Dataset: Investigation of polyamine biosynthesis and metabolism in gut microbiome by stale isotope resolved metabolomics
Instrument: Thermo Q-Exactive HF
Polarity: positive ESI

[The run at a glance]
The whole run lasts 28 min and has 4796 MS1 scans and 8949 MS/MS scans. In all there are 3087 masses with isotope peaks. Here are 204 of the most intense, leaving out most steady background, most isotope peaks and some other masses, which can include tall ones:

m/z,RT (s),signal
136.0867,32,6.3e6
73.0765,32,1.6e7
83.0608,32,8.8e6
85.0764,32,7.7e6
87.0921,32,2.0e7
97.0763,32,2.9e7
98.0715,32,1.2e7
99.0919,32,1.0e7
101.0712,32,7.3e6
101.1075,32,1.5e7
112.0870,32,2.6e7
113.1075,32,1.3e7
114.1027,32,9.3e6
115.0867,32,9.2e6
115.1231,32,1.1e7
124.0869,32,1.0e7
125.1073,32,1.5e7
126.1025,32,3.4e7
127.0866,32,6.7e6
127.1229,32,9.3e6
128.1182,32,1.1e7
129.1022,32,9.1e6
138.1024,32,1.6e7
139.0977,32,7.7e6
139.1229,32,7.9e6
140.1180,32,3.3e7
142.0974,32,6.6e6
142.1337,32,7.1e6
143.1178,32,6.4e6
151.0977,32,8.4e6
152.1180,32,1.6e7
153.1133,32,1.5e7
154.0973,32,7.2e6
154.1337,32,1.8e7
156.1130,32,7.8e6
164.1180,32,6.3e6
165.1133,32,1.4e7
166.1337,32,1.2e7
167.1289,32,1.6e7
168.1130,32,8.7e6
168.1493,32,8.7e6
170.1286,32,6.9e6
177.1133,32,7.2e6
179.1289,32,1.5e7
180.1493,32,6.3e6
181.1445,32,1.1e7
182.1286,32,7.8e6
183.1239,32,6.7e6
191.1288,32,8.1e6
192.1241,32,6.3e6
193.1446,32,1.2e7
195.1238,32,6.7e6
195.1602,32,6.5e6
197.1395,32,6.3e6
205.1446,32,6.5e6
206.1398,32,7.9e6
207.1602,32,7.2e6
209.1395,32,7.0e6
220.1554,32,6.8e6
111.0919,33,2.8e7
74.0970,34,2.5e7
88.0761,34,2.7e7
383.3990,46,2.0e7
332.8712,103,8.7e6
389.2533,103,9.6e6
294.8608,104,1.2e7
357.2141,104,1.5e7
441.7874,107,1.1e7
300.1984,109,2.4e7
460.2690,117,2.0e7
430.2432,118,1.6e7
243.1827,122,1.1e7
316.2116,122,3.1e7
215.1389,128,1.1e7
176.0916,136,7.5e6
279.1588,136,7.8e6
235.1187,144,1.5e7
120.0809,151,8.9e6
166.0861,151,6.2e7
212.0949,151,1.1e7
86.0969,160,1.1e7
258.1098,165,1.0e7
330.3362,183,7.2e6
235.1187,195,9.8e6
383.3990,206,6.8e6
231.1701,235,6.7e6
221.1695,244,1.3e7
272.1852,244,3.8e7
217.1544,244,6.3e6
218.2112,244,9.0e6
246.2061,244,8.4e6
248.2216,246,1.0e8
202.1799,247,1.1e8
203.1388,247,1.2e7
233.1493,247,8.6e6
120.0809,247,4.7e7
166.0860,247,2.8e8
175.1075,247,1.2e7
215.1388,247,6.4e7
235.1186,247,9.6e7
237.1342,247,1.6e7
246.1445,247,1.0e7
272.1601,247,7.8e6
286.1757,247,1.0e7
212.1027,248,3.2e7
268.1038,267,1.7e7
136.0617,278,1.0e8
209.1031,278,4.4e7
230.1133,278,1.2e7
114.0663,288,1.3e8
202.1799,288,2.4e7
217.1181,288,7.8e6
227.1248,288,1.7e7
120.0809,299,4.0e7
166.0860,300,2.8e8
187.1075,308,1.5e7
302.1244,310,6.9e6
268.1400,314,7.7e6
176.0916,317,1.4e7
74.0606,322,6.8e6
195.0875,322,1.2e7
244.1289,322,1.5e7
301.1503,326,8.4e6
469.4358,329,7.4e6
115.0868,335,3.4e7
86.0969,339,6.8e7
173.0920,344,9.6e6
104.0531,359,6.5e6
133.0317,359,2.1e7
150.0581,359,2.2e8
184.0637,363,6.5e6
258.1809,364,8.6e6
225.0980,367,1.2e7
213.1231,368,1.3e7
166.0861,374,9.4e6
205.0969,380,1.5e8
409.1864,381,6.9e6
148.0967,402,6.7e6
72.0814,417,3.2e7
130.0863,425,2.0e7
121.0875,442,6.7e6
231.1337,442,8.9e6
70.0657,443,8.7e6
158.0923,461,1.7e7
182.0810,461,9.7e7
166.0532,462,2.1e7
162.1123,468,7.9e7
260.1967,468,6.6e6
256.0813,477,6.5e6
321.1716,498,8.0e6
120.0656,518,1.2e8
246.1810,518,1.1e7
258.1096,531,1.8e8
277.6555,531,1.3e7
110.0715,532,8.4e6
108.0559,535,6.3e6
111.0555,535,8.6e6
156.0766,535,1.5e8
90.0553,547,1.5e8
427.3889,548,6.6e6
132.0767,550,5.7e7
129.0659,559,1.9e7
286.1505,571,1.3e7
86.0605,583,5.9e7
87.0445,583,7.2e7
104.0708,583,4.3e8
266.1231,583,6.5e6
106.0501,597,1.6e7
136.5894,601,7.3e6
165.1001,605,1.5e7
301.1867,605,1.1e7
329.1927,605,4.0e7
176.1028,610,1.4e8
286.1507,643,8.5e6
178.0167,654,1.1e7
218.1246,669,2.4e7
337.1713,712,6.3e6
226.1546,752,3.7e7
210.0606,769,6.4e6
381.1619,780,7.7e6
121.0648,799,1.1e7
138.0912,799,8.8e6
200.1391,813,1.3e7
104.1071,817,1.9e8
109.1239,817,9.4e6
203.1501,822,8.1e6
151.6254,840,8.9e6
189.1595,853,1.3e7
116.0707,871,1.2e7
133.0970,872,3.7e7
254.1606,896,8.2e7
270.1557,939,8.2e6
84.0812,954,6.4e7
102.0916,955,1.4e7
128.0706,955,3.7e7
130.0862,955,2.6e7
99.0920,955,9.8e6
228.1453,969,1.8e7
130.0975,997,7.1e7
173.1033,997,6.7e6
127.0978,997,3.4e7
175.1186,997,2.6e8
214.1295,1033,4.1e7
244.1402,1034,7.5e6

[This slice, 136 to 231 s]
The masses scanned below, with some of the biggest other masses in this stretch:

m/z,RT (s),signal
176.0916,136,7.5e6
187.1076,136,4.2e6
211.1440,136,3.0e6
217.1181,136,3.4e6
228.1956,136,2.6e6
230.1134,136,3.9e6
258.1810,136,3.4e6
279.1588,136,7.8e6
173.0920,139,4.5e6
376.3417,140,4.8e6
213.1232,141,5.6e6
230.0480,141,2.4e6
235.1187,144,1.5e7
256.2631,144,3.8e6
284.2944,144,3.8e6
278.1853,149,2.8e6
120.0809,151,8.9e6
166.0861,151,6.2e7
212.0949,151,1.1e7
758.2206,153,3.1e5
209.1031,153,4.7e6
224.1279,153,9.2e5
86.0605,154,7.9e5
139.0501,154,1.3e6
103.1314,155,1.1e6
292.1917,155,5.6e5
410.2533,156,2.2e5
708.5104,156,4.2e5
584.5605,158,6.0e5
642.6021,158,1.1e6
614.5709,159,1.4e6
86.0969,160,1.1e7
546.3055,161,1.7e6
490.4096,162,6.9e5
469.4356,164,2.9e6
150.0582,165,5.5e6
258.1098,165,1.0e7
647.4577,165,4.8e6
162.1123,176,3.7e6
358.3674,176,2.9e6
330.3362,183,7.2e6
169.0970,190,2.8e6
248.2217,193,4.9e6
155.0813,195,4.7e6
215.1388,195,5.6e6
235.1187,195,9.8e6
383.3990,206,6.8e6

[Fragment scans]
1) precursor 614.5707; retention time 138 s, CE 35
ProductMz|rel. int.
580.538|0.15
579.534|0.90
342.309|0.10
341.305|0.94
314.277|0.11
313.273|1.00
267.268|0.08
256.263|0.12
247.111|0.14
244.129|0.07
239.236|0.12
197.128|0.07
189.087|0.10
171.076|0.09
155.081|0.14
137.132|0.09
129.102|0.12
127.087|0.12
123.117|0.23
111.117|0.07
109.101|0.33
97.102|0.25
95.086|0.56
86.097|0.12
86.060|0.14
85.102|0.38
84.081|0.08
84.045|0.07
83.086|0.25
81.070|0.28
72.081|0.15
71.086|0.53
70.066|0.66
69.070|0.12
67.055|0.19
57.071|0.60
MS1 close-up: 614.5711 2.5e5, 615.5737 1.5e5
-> Composition C37H76NO5+; not identified further. Class: Glycerolipids.
Fragment ions:
  57.071 C4H9+
  67.055 C5H7+
  69.070 C5H9+
  71.086 C5H11+
  81.070 C6H9+
  83.086 C6H11+
  85.102 C6H13+
  95.086 C7H11+
  97.102 C7H13+
  109.101 C8H13+
  111.117 C8H15+
  123.117 C9H15+
  137.132 C10H17+
  256.263 C16H34NO+
  267.268 C18H35O+
  313.273 C19H37O3+
  341.305 C21H41O3+
  579.534 C37H71O4+ loss of H2O + NH3

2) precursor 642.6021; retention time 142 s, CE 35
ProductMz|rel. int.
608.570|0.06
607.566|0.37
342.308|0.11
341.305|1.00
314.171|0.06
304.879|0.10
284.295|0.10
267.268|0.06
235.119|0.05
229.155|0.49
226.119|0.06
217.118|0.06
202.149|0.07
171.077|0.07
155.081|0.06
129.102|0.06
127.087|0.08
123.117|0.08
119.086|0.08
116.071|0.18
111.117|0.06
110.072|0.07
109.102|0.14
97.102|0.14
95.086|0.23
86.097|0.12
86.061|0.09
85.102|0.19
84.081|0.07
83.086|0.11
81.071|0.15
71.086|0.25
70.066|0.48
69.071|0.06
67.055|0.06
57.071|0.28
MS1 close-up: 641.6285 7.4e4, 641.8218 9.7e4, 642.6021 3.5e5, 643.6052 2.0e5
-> Composition C39H80NO5+; not identified further. Class: Glycerolipids.
Fragment ions:
  57.071 C4H9+
  67.055 C5H7+
  69.071 C5H9+
  71.086 C5H11+
  81.071 C6H9+
  83.086 C6H11+
  85.102 C6H13+
  95.086 C7H11+
  97.102 C7H13+
  109.102 C8H13+
  111.117 C8H15+
  119.086 C9H11+
  123.117 C9H15+
  267.268 C18H35O+
  284.295 C18H38NO+
  341.305 C21H41O3+
  607.566 C39H75O4+ loss of H2O + NH3

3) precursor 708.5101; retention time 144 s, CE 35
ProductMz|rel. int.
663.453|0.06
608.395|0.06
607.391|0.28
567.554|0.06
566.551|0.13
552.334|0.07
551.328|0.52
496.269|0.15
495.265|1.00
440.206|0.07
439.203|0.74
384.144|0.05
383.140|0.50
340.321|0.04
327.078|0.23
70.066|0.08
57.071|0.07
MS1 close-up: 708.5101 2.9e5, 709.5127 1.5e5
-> Small ions: 70.066 C4H8N+, 57.071 C4H9+. Tentative formulas, best first: C37H76NO7P2+, score 0.19.

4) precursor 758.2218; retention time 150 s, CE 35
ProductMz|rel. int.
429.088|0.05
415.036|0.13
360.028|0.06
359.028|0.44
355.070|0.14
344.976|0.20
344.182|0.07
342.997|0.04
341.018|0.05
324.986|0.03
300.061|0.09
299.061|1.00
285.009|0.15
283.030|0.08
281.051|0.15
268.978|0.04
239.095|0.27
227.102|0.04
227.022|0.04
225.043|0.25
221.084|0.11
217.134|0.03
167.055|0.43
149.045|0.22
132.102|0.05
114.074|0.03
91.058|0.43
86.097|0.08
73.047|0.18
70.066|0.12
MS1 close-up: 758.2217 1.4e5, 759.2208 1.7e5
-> Small ions: 149.045 C5H9O5+, 86.097 C5H12N+, 70.066 C4H8N+.

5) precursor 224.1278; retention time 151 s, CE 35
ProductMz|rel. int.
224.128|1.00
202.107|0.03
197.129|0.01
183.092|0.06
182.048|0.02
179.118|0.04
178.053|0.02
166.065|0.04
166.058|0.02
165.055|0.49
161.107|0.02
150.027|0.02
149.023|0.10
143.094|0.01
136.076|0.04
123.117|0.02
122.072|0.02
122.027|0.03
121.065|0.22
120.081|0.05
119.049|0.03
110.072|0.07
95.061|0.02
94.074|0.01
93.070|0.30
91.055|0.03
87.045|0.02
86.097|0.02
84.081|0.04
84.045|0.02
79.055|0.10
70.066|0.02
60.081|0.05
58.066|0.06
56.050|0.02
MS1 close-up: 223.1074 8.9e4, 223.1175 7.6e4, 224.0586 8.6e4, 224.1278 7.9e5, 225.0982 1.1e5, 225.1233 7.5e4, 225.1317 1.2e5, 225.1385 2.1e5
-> Composition C12H18NO3+; not identified further.
Fragment ions:
  58.066 C3H8N+ loss of C9H10O3
  60.081 C3H10N+ loss of C9H8O3
  70.066 C4H8N+ loss of C8H10O3
  79.055 C6H7+ loss of C6H11NO3
  84.081 C5H10N+ loss of C7H8O3
  91.055 C7H7+ loss of C5H11NO3
  93.070 C7H9+ loss of C5H9NO3
  119.049 C8H7O+ loss of C4H11NO2
  120.081 C8H10N+ loss of C4H8O3
  121.065 C8H9O+ loss of C4H9NO2
  136.076 C8H10NO+ loss of C4H8O2
  165.055 C9H9O3+ loss of C3H9N
  224.128 C12H18NO3+ precursor

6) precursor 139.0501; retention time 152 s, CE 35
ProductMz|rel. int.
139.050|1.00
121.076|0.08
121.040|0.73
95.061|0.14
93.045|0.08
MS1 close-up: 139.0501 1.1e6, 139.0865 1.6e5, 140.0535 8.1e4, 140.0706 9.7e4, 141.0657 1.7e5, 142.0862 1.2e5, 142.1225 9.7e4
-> Likely Urocanic acid, O=C(O)C=Cc1cnc[nH]1 or a close isomer (C6H6N2O2, [M+H]+). Class: Azoles.
Fragment ions:
  93.045 C5H5N2+ loss of CH2O2
  95.061 C5H7N2+ loss of CO2
  121.040 C6H5N2O+ loss of H2O
  139.050 C6H7N2O2+ precursor
Structure candidates for C6H6N2O2 [M+H]+, most likely first:
  Urocanic acid, O=C(O)C=Cc1cnc[nH]1: 40%
  other: 60%

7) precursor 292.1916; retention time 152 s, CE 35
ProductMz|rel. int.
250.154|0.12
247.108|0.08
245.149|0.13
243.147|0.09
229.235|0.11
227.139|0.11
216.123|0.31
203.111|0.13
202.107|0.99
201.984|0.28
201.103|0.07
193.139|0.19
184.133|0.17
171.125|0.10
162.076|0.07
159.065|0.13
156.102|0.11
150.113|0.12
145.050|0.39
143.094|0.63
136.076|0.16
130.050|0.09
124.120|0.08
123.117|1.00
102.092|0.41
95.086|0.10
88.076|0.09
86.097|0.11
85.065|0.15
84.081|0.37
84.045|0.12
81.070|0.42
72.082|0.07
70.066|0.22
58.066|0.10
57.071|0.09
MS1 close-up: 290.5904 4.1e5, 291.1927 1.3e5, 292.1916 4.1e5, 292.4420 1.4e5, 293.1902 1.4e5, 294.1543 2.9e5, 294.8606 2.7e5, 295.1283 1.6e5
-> Small ions: 156.102 C8H14NO2+, 136.076 C8H10NO+, 130.050 C5H8NO3+, 123.117 C9H15+, 102.092 C5H12NO+, 95.086 C7H11+, 88.076 C4H10NO+, 86.097 C5H12N+, 85.065 C5H9O+, 84.081 C5H10N+, 84.045 C4H6NO+, 81.070 C6H9+, 72.082 C4H10N+, 70.066 C4H8N+, 57.071 C4H9+. Possible markers: 136.076 (tyrosine immonium), 84.081 (lysine or pipecolate immonium), 70.066 (proline immonium).

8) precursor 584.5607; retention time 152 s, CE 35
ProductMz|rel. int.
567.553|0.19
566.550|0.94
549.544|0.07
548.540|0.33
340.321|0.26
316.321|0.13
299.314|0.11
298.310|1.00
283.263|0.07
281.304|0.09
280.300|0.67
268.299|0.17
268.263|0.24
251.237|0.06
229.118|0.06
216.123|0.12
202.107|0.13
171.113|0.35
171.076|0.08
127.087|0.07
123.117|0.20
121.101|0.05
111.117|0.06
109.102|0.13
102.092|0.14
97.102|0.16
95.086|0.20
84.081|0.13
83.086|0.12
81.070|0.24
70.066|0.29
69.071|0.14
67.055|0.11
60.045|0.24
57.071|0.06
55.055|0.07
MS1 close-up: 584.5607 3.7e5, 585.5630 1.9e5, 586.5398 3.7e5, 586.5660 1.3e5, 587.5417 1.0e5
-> Ion C36H74NO4+, likely [M+H]+ of C36H73NO4; structure open. Class: Sphingolipids.
Fragment ions:
  55.055 C4H7+
  57.071 C4H9+
  60.045 C2H6NO+
  67.055 C5H7+
  69.071 C5H9+
  70.066 C4H8N+
  81.070 C6H9+
  83.086 C6H11+
  84.081 C5H10N+
  95.086 C7H11+
  97.102 C7H13+
  102.092 C5H12NO+
  109.102 C8H13+
  111.117 C8H15+
  121.101 C9H13+
  123.117 C9H15+
  251.237 C17H31O+
  268.263 C17H34NO+
  280.300 C19H38N+
  283.263 C18H35O2+
  298.310 C19H40NO+
  316.321 C19H42NO2+
  340.321 C21H42NO2+
  548.540 C36H70NO2+ loss of 2 H2O
  566.550 C36H72NO3+ loss of H2O

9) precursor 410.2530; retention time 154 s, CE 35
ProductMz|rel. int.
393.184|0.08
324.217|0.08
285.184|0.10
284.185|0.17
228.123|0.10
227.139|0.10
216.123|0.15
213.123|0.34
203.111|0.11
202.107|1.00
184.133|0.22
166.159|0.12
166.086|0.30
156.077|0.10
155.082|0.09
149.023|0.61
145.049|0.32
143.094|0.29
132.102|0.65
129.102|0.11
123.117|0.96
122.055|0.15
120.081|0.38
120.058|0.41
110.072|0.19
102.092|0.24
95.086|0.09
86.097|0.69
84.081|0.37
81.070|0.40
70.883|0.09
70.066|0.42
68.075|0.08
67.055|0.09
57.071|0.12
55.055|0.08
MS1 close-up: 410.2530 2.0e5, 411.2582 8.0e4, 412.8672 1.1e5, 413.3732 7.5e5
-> Tentative composition C22H36NO6+.
Fragment ions:
  55.055 C4H7+
  57.071 C4H9+
  67.055 C5H7+
  70.066 C4H8N+
  81.070 C6H9+
  84.081 C5H10N+
  86.097 C5H12N+
  95.086 C7H11+
  102.092 C5H12NO+
  120.058 C8H8O+•
  120.081 C8H10N+
  123.117 C9H15+
  132.102 C6H14NO2+
  145.049 C6H9O4+
  149.023 C8H5O3+
  166.086 C9H12NO2+
  166.159 C11H20N+
  184.133 C10H18NO2+
  202.107 C9H16NO4+
  216.123 C10H18NO4+ loss of C12H18O2
  324.217 C18H30NO4+ loss of C4H6O2

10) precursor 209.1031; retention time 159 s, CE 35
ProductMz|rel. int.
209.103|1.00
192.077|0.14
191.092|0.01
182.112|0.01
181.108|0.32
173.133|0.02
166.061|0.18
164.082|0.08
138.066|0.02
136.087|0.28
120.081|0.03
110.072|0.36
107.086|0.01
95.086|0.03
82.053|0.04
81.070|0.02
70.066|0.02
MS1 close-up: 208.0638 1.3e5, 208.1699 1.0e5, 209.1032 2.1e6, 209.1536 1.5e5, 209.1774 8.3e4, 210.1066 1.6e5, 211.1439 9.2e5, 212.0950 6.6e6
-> Composition C9H13N4O2+; not identified further. Class: Carboxylic acids and derivatives.
Fragment ions:
  70.066 C4H8N+ loss of C5H5N3O2
  81.070 C6H9+ loss of C3H4N4O2
  95.086 C7H11+ loss of C2H2N4O2
  110.072 C5H8N3+ loss of C4H5NO2
  120.081 C8H10N+ loss of CH3N3O2
  136.087 C7H10N3+ loss of C2H3NO2
  138.066 C6H8N3O+ loss of C3H5NO
  164.082 C8H10N3O+ loss of CH3NO
  166.061 C7H8N3O2+ loss of C2H5N
  181.108 C8H13N4O+ loss of CO
  192.077 C9H10N3O2+ loss of NH3
  209.103 C9H13N4O2+ precursor

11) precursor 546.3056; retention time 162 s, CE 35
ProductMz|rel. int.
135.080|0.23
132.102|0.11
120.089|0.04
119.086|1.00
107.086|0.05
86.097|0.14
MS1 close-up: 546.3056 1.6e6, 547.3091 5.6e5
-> Formula only (level 4): ion C30H44NO8+; adduct uncertain.
Fragment ions:
  107.086 C8H11+
  119.086 C9H11+
  135.080 C9H11O+

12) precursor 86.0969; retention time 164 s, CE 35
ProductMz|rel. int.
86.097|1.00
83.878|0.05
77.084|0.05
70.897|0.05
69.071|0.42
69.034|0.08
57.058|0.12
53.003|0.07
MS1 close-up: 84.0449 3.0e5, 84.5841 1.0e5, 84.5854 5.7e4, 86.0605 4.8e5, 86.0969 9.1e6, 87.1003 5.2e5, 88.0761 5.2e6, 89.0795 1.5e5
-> Neutral losses: NH3 to 69.071. Small ions: 69.071 C5H9+.

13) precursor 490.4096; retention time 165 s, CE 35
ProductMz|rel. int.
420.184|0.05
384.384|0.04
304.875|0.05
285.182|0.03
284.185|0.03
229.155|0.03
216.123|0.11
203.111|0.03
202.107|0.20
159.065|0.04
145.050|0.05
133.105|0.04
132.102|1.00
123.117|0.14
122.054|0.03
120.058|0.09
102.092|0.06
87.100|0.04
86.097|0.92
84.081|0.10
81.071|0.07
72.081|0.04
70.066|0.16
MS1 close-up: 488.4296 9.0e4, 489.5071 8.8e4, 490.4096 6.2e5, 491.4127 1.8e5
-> Tentative formulas, best first: C27H56NO6+, score 0.89. Assuming C27H56NO6+: fragment formulas: 216.123 C10H18NO4+, 202.107 C9H16NO4+, 145.050 C6H9O4+, 123.117 C9H15+, 81.071 C6H9+.

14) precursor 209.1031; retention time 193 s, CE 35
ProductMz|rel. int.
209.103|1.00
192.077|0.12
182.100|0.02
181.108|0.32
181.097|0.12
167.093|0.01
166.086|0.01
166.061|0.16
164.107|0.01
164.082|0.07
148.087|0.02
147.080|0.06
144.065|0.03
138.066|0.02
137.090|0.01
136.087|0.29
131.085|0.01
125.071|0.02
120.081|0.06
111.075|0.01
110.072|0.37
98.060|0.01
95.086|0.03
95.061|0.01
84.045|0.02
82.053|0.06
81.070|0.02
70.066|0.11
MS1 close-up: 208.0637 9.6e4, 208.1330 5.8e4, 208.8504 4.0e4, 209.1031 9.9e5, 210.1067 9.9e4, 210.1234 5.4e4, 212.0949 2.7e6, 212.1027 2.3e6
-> Composition C9H13N4O2+; not identified further. Class: Carboxylic acids and derivatives.
Fragment ions:
  70.066 C4H8N+ loss of C5H5N3O2
  81.070 C6H9+ loss of C3H4N4O2
  84.045 C4H6NO+ loss of C5H7N3O
  95.086 C7H11+ loss of C2H2N4O2
  110.072 C5H8N3+ loss of C4H5NO2
  120.081 C8H10N+ loss of CH3N3O2
  125.071 C6H9N2O+ loss of C3H4N2O
  136.087 C7H10N3+ loss of C2H3NO2
  138.066 C6H8N3O+ loss of C3H5NO
  147.080 C8H9N3+•
  148.087 C8H10N3+ loss of CH3NO2
  164.082 C8H10N3O+ loss of CH3NO
  166.061 C7H8N3O2+ loss of C2H5N
  181.108 C8H13N4O+ loss of CO
  192.077 C9H10N3O2+ loss of NH3
  209.103 C9H13N4O2+ precursor

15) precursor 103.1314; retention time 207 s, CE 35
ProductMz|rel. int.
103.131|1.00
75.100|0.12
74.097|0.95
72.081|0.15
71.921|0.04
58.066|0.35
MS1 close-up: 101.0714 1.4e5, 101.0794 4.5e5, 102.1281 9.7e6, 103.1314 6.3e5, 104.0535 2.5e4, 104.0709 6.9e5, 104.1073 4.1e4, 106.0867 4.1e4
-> [M+H]+ of C6H15N; best candidate, uncertain: Triethylamine, CCN(CC)CC. Class: Organonitrogen compounds. The selected precursor is its M+1 isotope peak.

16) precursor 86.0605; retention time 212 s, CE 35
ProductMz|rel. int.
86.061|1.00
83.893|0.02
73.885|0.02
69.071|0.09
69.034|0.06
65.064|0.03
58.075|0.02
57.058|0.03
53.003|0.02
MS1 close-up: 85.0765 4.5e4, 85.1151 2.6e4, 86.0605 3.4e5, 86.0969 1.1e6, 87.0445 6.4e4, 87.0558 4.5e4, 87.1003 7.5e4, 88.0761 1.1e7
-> Neutral losses: NH3 to 69.034. Small ions: 69.034 C4H5O+. The spectrum may be mixed.

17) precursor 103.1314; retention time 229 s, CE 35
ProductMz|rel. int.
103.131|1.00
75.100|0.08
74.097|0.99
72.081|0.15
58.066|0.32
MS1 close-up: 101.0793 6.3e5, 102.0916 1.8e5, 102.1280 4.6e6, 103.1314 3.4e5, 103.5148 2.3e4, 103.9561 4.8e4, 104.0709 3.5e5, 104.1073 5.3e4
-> [M+H]+ of C6H15N; best candidate, uncertain: Triethylamine, CCN(CC)CC. Class: Organonitrogen compounds. The selected precursor is its M+1 isotope peak.

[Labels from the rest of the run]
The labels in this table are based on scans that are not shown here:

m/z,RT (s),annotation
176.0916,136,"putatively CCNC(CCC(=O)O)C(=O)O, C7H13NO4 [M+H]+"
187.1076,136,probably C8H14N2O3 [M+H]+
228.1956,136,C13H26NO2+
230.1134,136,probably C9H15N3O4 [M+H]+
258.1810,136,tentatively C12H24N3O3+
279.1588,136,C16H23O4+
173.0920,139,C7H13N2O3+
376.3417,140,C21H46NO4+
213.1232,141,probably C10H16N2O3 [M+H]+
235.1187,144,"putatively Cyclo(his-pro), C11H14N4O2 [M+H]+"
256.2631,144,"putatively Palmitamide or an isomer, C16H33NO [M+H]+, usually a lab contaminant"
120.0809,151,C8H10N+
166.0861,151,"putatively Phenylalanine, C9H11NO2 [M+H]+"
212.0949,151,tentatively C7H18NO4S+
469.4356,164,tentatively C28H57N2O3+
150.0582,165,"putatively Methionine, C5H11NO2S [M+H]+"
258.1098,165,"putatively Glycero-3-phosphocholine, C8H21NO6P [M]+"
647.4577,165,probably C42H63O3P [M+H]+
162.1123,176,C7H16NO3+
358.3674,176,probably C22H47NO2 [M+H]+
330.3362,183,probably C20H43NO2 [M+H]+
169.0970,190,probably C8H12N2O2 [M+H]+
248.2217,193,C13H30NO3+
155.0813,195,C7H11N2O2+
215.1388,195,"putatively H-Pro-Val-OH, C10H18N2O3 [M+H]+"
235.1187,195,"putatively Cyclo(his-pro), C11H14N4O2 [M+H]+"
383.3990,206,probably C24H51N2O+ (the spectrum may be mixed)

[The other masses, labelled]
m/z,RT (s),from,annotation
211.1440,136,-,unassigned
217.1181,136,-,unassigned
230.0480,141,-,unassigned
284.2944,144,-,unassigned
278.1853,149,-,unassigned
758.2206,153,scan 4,unassigned
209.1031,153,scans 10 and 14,C9H13N4O2+
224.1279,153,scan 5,C12H18NO3+
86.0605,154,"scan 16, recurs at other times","unassigned (perhaps background, or a peak's tail)"
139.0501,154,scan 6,"likely Urocanic acid or an isomer, C6H6N2O2 [M+H]+"
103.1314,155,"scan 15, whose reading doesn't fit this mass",unassigned
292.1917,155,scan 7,unassigned
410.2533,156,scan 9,tentatively C22H36NO6+
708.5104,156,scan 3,unassigned
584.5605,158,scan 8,probably C36H73NO4 [M+H]+
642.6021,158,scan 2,C39H80NO5+
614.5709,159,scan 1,C37H76NO5+
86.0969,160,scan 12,unassigned
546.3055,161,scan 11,C30H44NO8+
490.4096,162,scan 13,unassigned